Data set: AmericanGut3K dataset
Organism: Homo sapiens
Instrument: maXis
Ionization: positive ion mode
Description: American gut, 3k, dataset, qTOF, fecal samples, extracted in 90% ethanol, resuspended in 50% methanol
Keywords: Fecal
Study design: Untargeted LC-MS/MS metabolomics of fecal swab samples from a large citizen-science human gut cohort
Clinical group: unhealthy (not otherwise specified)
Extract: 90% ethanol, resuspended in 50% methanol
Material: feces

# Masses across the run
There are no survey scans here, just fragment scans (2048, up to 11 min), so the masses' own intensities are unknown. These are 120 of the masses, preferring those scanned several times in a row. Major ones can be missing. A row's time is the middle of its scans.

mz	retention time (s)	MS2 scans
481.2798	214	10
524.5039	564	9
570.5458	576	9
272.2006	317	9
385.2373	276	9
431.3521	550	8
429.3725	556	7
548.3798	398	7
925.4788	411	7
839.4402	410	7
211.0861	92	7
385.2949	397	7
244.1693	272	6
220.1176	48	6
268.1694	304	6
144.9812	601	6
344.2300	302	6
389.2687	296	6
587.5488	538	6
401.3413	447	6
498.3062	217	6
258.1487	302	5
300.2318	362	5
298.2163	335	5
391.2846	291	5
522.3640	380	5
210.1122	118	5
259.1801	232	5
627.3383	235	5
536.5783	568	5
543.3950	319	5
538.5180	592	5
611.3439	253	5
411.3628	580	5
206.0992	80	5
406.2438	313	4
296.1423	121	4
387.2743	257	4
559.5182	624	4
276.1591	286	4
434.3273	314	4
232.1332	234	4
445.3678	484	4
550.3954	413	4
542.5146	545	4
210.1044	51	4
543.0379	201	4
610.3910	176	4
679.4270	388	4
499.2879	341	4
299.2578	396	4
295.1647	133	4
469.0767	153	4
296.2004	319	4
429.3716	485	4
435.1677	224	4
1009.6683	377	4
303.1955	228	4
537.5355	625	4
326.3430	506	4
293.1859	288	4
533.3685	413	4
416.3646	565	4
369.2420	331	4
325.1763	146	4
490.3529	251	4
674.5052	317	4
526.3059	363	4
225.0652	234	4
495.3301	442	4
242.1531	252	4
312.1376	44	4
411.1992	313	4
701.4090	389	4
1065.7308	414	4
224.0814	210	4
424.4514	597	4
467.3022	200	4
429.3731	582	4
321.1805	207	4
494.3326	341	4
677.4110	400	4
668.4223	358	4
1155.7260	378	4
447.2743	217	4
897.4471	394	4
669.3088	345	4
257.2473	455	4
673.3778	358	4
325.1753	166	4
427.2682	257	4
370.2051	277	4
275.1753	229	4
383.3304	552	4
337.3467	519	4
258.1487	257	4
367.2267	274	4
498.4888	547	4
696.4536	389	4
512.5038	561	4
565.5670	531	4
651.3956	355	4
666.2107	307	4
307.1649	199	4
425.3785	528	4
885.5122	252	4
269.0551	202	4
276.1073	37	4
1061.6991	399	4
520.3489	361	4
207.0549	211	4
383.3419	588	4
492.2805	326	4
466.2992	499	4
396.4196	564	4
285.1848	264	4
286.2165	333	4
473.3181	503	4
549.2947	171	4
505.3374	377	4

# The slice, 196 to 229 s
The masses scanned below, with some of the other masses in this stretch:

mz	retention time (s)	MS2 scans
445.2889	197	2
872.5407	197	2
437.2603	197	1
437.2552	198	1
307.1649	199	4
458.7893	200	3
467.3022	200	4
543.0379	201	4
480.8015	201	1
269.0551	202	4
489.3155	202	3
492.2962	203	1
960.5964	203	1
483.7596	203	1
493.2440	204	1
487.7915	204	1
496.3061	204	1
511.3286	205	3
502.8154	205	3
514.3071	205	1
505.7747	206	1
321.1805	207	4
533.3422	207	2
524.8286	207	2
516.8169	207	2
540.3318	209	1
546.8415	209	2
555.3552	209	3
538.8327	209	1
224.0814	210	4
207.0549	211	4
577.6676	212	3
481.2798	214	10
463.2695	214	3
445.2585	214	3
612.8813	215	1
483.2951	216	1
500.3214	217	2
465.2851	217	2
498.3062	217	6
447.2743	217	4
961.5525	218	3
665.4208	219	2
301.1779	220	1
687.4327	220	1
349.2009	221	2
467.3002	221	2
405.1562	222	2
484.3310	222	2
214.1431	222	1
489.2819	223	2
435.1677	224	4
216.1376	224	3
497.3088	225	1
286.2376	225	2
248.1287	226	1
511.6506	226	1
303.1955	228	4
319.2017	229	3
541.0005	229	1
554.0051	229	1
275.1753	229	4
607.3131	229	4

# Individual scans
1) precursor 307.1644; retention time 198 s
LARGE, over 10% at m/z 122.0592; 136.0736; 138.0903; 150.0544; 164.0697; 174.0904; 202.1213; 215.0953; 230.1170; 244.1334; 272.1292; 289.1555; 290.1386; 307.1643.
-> C16H23N2O4+; most likely C16H22N2O4 as [M+H]+. No structure assigned. This scan alone may not settle the call. Confidence 0.81.
Peaks:
- m/z 307.1643 C16H23N2O4+ (precursor)
- m/z 290.1386 C16H20NO4+ (loss of NH3)
- m/z 289.1555 C16H21N2O3+ (loss of H2O)
- m/z 244.1334 C15H18NO2+ (loss of CH5NO2)
- m/z 230.1170 C14H16NO2+ (loss of C2H7NO2)
- m/z 174.0904 C11H12NO+
- m/z 164.0697 C9H10NO2+
- m/z 150.0544 C8H8NO2+
- m/z 138.0903 C8H12NO+
- m/z 122.0592 C7H8NO+

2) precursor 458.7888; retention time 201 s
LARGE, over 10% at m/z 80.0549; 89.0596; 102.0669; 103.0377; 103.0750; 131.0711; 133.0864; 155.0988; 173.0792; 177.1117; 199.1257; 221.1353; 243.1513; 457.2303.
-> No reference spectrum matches. Formula: undetermined. Fragments with one fitting formula: 133.0864 C6H13O3+, 103.0750 C5H11O2+, 89.0596 C4H9O2+.

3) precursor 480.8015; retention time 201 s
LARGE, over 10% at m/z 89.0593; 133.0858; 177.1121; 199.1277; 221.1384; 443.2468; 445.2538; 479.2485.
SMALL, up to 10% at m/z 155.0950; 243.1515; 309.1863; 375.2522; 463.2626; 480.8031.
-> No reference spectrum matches. Formula: undetermined. Fragments with one fitting formula: 133.0858 C6H13O3+, 89.0593 C4H9O2+.

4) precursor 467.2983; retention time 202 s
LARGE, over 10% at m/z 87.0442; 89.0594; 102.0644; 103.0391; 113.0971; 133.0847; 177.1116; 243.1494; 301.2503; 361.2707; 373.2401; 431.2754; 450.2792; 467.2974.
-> Tentative composition C26H43O7+. This scan alone may not settle the call.

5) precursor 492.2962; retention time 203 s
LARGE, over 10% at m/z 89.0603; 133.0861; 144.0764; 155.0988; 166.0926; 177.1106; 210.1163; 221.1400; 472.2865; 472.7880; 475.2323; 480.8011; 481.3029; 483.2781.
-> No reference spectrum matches. Formula: undetermined. Fragments with one fitting formula: 144.0764 C5H10N3O2+, 133.0861 C6H13O3+, 89.0603 C4H9O2+.

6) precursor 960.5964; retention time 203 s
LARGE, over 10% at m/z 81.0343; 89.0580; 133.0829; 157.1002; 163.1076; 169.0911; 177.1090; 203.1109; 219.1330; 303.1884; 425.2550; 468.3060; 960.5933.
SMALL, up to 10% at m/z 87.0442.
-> Tentative composition C42H90NO22+. This scan alone may not settle the call.

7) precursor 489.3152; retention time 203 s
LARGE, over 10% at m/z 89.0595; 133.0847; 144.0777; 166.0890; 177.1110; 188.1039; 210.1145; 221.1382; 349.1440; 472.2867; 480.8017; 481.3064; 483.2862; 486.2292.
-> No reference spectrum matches. Formula: undetermined. Fragments with one fitting formula: 89.0595 C4H9O2+.

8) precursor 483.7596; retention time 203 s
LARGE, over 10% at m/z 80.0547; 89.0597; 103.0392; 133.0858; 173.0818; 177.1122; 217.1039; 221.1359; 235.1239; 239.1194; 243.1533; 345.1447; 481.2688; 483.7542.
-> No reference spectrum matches. Formula: undetermined. Fragments with one fitting formula: 173.0818 C9H9N4+, 133.0858 C6H13O3+, 103.0392 C4H7O3+, 89.0597 C4H9O2+.

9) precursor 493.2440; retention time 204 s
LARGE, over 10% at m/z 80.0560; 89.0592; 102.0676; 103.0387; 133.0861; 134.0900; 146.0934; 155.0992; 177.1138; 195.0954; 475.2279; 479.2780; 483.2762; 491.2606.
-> Tentative composition C26H37O9+. This scan alone may not settle the call.

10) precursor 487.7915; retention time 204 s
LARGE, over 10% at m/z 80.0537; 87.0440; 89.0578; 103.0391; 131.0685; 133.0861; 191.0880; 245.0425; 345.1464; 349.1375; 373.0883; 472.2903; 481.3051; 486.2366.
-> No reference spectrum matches. Formula: undetermined. Fragments with one fitting formula: 133.0861 C6H13O3+, 103.0391 C4H7O3+, 87.0440 C4H7O2+.

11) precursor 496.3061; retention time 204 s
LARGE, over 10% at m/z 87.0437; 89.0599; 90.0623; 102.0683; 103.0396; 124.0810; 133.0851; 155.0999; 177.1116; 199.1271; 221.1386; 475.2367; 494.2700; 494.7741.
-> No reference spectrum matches. Formula: undetermined. Fragments with one fitting formula: 89.0599 C4H9O2+, 87.0437 C4H7O2+.

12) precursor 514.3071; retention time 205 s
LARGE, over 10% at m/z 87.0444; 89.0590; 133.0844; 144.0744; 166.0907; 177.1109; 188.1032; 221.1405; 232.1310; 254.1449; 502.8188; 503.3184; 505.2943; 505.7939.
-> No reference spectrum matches. Formula: undetermined. Fragments with one fitting formula: 89.0590 C4H9O2+, 87.0444 C4H7O2+.

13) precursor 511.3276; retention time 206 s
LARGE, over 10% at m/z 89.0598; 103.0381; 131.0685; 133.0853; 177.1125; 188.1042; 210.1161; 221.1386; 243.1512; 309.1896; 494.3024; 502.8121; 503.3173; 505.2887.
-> Tentative composition C28H47O8+. This scan alone may not settle the call. Confidence 0.81.
Peaks:
- m/z 309.1896 C14H29O7+
- m/z 103.0381 C4H7O3+

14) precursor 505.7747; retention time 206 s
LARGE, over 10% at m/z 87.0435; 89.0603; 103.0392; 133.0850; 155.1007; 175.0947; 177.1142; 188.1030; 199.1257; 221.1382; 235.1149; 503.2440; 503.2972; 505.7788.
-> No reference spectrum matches. Formula: undetermined. Fragments with one fitting formula: 103.0392 C4H7O3+, 89.0603 C4H9O2+, 87.0435 C4H7O2+.

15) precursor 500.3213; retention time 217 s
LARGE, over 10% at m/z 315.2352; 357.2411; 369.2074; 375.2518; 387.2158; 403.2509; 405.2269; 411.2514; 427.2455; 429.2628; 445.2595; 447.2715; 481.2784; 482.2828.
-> C26H46NO8+; most likely C26H42O8 as [M+NH4]+. No structure assigned.

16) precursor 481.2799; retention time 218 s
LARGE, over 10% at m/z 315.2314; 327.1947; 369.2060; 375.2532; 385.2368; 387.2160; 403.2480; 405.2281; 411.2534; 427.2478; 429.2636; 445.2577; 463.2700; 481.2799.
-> C26H41O8+; most likely C26H40O8 as [M+H]+. No structure assigned. Confidence 0.80.
Peaks:
- m/z 481.2799 C26H41O8+ (precursor)
- m/z 463.2700 C26H39O7+ (loss of H2O)
- m/z 445.2577 C26H37O6+ (loss of 2 H2O)
- m/z 427.2478 C26H35O5+ (loss of 3 H2O)
- m/z 405.2281 C23H33O6+ (loss of C3H8O2)
- m/z 403.2480 C24H35O5+ (loss of C2H6O3)
- m/z 387.2160 C23H31O5+
- m/z 385.2368 C24H33O4+
- m/z 375.2532 C23H35O4+
- m/z 369.2060 C23H29O4+
- m/z 315.2314 C21H31O2+

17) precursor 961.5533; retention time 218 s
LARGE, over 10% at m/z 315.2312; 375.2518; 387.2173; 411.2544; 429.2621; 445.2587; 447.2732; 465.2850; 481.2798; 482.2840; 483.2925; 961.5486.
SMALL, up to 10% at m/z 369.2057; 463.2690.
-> Elutes with scan 16, and together they fit one molecule, C26H40O8, as [M+H]+ there and [2M+H]+ here. That would make the ion C52H81O16+.
Peaks:
- m/z 961.5486 C52H81O16+ (precursor)
- m/z 483.2925 C26H43O8+
- m/z 481.2798 C26H41O8+
- m/z 465.2850 C26H41O7+
- m/z 463.2690 C26H39O7+
- m/z 447.2732 C26H39O6+
- m/z 445.2587 C26H37O6+
- m/z 429.2621 C26H37O5+
- m/z 387.2173 C23H31O5+
- m/z 375.2518 C23H35O4+
- m/z 369.2057 C23H29O4+
- m/z 315.2312 C21H31O2+

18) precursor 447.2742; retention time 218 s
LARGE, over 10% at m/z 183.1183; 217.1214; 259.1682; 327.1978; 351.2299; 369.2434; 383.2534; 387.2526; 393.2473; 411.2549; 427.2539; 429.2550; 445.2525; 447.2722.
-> Tentative composition C26H39O6+.

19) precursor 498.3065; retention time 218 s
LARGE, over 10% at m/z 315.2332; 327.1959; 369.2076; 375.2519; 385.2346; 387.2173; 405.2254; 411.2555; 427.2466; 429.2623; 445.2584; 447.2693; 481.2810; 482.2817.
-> Elutes with scan 16, and the two masses fit one molecule, C26H40O8, as [M+H]+ there and [M+NH4]+ here. The ion is then C26H44NO8+.

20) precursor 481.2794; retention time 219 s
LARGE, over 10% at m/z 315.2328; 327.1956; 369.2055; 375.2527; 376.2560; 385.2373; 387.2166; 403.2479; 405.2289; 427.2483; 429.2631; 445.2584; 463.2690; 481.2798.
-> C26H41O8+; most likely C26H40O8 as [M+H]+. No structure assigned. Confidence 0.80.
Peaks:
- m/z 481.2798 C26H41O8+ (precursor)
- m/z 463.2690 C26H39O7+ (loss of H2O)
- m/z 445.2584 C26H37O6+ (loss of 2 H2O)
- m/z 427.2483 C26H35O5+ (loss of 3 H2O)
- m/z 403.2479 C24H35O5+ (loss of C2H6O3)
- m/z 387.2166 C23H31O5+
- m/z 385.2373 C24H33O4+
- m/z 375.2527 C23H35O4+
- m/z 369.2055 C23H29O4+

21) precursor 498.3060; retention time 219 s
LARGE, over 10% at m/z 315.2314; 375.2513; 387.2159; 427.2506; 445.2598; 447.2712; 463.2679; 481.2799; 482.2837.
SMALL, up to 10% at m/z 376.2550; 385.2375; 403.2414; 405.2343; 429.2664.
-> Comes out with scan 16, and together they fit one molecule, C26H40O8, as [M+H]+ there and [M+NH4]+ here. The ion is then C26H44NO8+.
Peaks:
- m/z 481.2799 C26H41O8+ (loss of NH3)
- m/z 463.2679 C26H39O7+ (loss of H2O + NH3)
- m/z 387.2159 C23H31O5+
- m/z 385.2375 C24H33O4+
- m/z 375.2513 C23H35O4+
- m/z 315.2314 C21H31O2+

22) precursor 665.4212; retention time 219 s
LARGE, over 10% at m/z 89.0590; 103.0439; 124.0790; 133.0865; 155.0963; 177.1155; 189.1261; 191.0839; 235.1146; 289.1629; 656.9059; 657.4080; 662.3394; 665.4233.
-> Tentative composition C32H66KO11+. This scan alone may not settle the call.

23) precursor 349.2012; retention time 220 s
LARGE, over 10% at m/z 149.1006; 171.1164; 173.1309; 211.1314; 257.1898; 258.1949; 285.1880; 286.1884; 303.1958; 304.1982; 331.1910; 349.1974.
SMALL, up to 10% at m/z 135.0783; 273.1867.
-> C20H29O5+; most likely C20H28O5 as [M+H]+. No structure assigned. This scan alone may not settle the call. Confidence 0.78.
Peaks:
- m/z 349.1974 C20H29O5+ (precursor)
- m/z 331.1910 C20H27O4+ (loss of H2O)
- m/z 303.1958 C19H27O3+ (loss of CH2O2)
- m/z 257.1898 C18H25O+ (loss of C2H4O4)
- m/z 171.1164 C13H15+

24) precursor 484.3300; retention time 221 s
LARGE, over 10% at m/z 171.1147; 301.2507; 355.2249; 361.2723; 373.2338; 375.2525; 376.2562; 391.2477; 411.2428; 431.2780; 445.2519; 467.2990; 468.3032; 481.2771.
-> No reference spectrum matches. Formula: undetermined.

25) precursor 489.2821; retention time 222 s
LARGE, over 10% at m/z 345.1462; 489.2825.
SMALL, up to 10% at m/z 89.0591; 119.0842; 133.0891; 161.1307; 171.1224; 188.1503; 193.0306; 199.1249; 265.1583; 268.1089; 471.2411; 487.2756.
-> Tentative composition C26H42NaO7+. Another ion of the same compound would help confirm this.

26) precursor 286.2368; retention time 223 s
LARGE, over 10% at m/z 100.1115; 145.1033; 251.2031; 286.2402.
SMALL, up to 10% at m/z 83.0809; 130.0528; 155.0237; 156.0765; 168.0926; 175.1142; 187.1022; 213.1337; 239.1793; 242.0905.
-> Tentative composition C16H32NO3+. Confidence 0.83.
Peaks:
- m/z 286.2402 C16H32NO3+ (precursor)
- m/z 100.1115 C6H14N+

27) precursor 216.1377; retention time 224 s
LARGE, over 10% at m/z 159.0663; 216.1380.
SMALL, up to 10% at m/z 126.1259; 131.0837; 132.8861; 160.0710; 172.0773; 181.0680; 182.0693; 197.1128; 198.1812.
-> Tentative composition C14H18NO+.

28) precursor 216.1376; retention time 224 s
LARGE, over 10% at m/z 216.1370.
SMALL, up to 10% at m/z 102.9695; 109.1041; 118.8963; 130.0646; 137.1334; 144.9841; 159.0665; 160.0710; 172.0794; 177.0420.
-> C14H18NO+; most likely C14H17NO as [M+H]+. No structure assigned.

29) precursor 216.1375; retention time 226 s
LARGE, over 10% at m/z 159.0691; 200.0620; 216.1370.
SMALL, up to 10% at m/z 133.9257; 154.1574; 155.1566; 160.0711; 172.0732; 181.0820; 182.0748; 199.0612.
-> Tentative composition C14H18NO+.

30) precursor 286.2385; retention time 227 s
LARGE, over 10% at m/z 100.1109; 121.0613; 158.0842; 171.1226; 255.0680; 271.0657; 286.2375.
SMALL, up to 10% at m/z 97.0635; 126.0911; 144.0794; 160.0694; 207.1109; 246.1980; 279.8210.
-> Tentative composition C16H32NO3+. This scan alone may not settle the call.

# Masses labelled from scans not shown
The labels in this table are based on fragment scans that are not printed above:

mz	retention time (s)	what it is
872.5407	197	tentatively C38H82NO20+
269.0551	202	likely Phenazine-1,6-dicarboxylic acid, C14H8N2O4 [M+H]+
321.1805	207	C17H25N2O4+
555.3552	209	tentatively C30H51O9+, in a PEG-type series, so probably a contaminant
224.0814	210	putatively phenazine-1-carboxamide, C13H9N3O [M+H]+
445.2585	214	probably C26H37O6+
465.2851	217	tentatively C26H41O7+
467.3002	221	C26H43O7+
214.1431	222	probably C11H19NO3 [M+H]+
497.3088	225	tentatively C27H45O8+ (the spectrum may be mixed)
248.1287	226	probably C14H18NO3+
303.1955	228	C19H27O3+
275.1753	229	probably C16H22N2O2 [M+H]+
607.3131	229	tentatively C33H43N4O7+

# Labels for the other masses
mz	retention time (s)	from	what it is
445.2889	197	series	probably an ethoxylated polymer, in a series with steps of C2H4O
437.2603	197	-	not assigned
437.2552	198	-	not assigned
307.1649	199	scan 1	probably C16H22N2O4 [M+H]+
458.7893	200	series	probably an ethoxylated polymer, in a series with steps of C2H4O
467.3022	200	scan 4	tentatively C26H43O7+, in a PEG-type series, so probably a contaminant
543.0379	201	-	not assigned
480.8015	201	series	probably an ethoxylated polymer, in a series with steps of C2H4O
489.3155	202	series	probably an ethoxylated polymer, in a series with steps of C2H4O
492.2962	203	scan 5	not assigned
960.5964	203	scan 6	tentatively C42H90NO22+
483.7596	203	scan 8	not assigned
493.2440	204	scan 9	tentatively C26H37O9+
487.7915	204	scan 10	not assigned
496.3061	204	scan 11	not assigned
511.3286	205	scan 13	tentatively C28H47O8+, in a PEG-type series, so probably a contaminant
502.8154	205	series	probably an ethoxylated polymer, in a series with steps of C2H4O
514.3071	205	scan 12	not assigned
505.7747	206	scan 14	not assigned
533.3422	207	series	probably an ethoxylated polymer, in a series with steps of C2H4O
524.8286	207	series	probably an ethoxylated polymer, in a series with steps of C2H4O
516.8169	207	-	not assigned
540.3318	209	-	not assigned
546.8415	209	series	probably an ethoxylated polymer, in a series with steps of C2H4O
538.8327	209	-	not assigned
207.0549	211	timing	probably [M+H-NH3]+ of the molecule that gives 224.0814 (putatively phenazine-1-carboxamide)
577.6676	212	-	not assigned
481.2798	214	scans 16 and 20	probably C26H40O8 [M+H]+
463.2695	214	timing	probably [M+H-H2O]+ of the molecule that gives 481.2798 (C26H40O8)
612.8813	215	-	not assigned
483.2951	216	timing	probably [M+H]+ of the molecule that gives 500.3214 (C26H42O8)
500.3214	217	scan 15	probably C26H42O8 [M+NH4]+
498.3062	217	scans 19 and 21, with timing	probably [M+NH4]+ of the molecule that gives 481.2798 (C26H40O8)
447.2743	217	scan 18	tentatively C26H39O6+
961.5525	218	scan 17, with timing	probably [2M+H]+ of the molecule that gives 481.2798 (C26H40O8)
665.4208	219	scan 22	tentatively C32H66KO11+
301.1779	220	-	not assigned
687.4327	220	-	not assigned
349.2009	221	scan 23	probably C20H28O5 [M+H]+
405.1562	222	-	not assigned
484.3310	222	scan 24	not assigned
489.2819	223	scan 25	tentatively C26H42NaO7+
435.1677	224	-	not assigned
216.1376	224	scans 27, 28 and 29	probably C14H17NO [M+H]+
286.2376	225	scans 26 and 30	tentatively C16H32NO3+
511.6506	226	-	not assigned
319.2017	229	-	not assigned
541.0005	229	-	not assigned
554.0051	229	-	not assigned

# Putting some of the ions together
- At 210 s, 2 masses probably come from one molecule, putatively phenazine-1-carboxamide (C13H9N3O): 224.0814 [M+H]+ and 207.0549 [M+H-NH3]+.
- At 214 s, 4 masses probably come from one molecule, C26H40O8: 481.2798 [M+H]+, 498.3062 [M+NH4]+, 463.2695 [M+H-H2O]+ and 961.5525 [2M+H]+.
- At 217 s, 2 masses probably come from one molecule, C26H42O8: 500.3214 [M+NH4]+ and 483.2951 [M+H]+.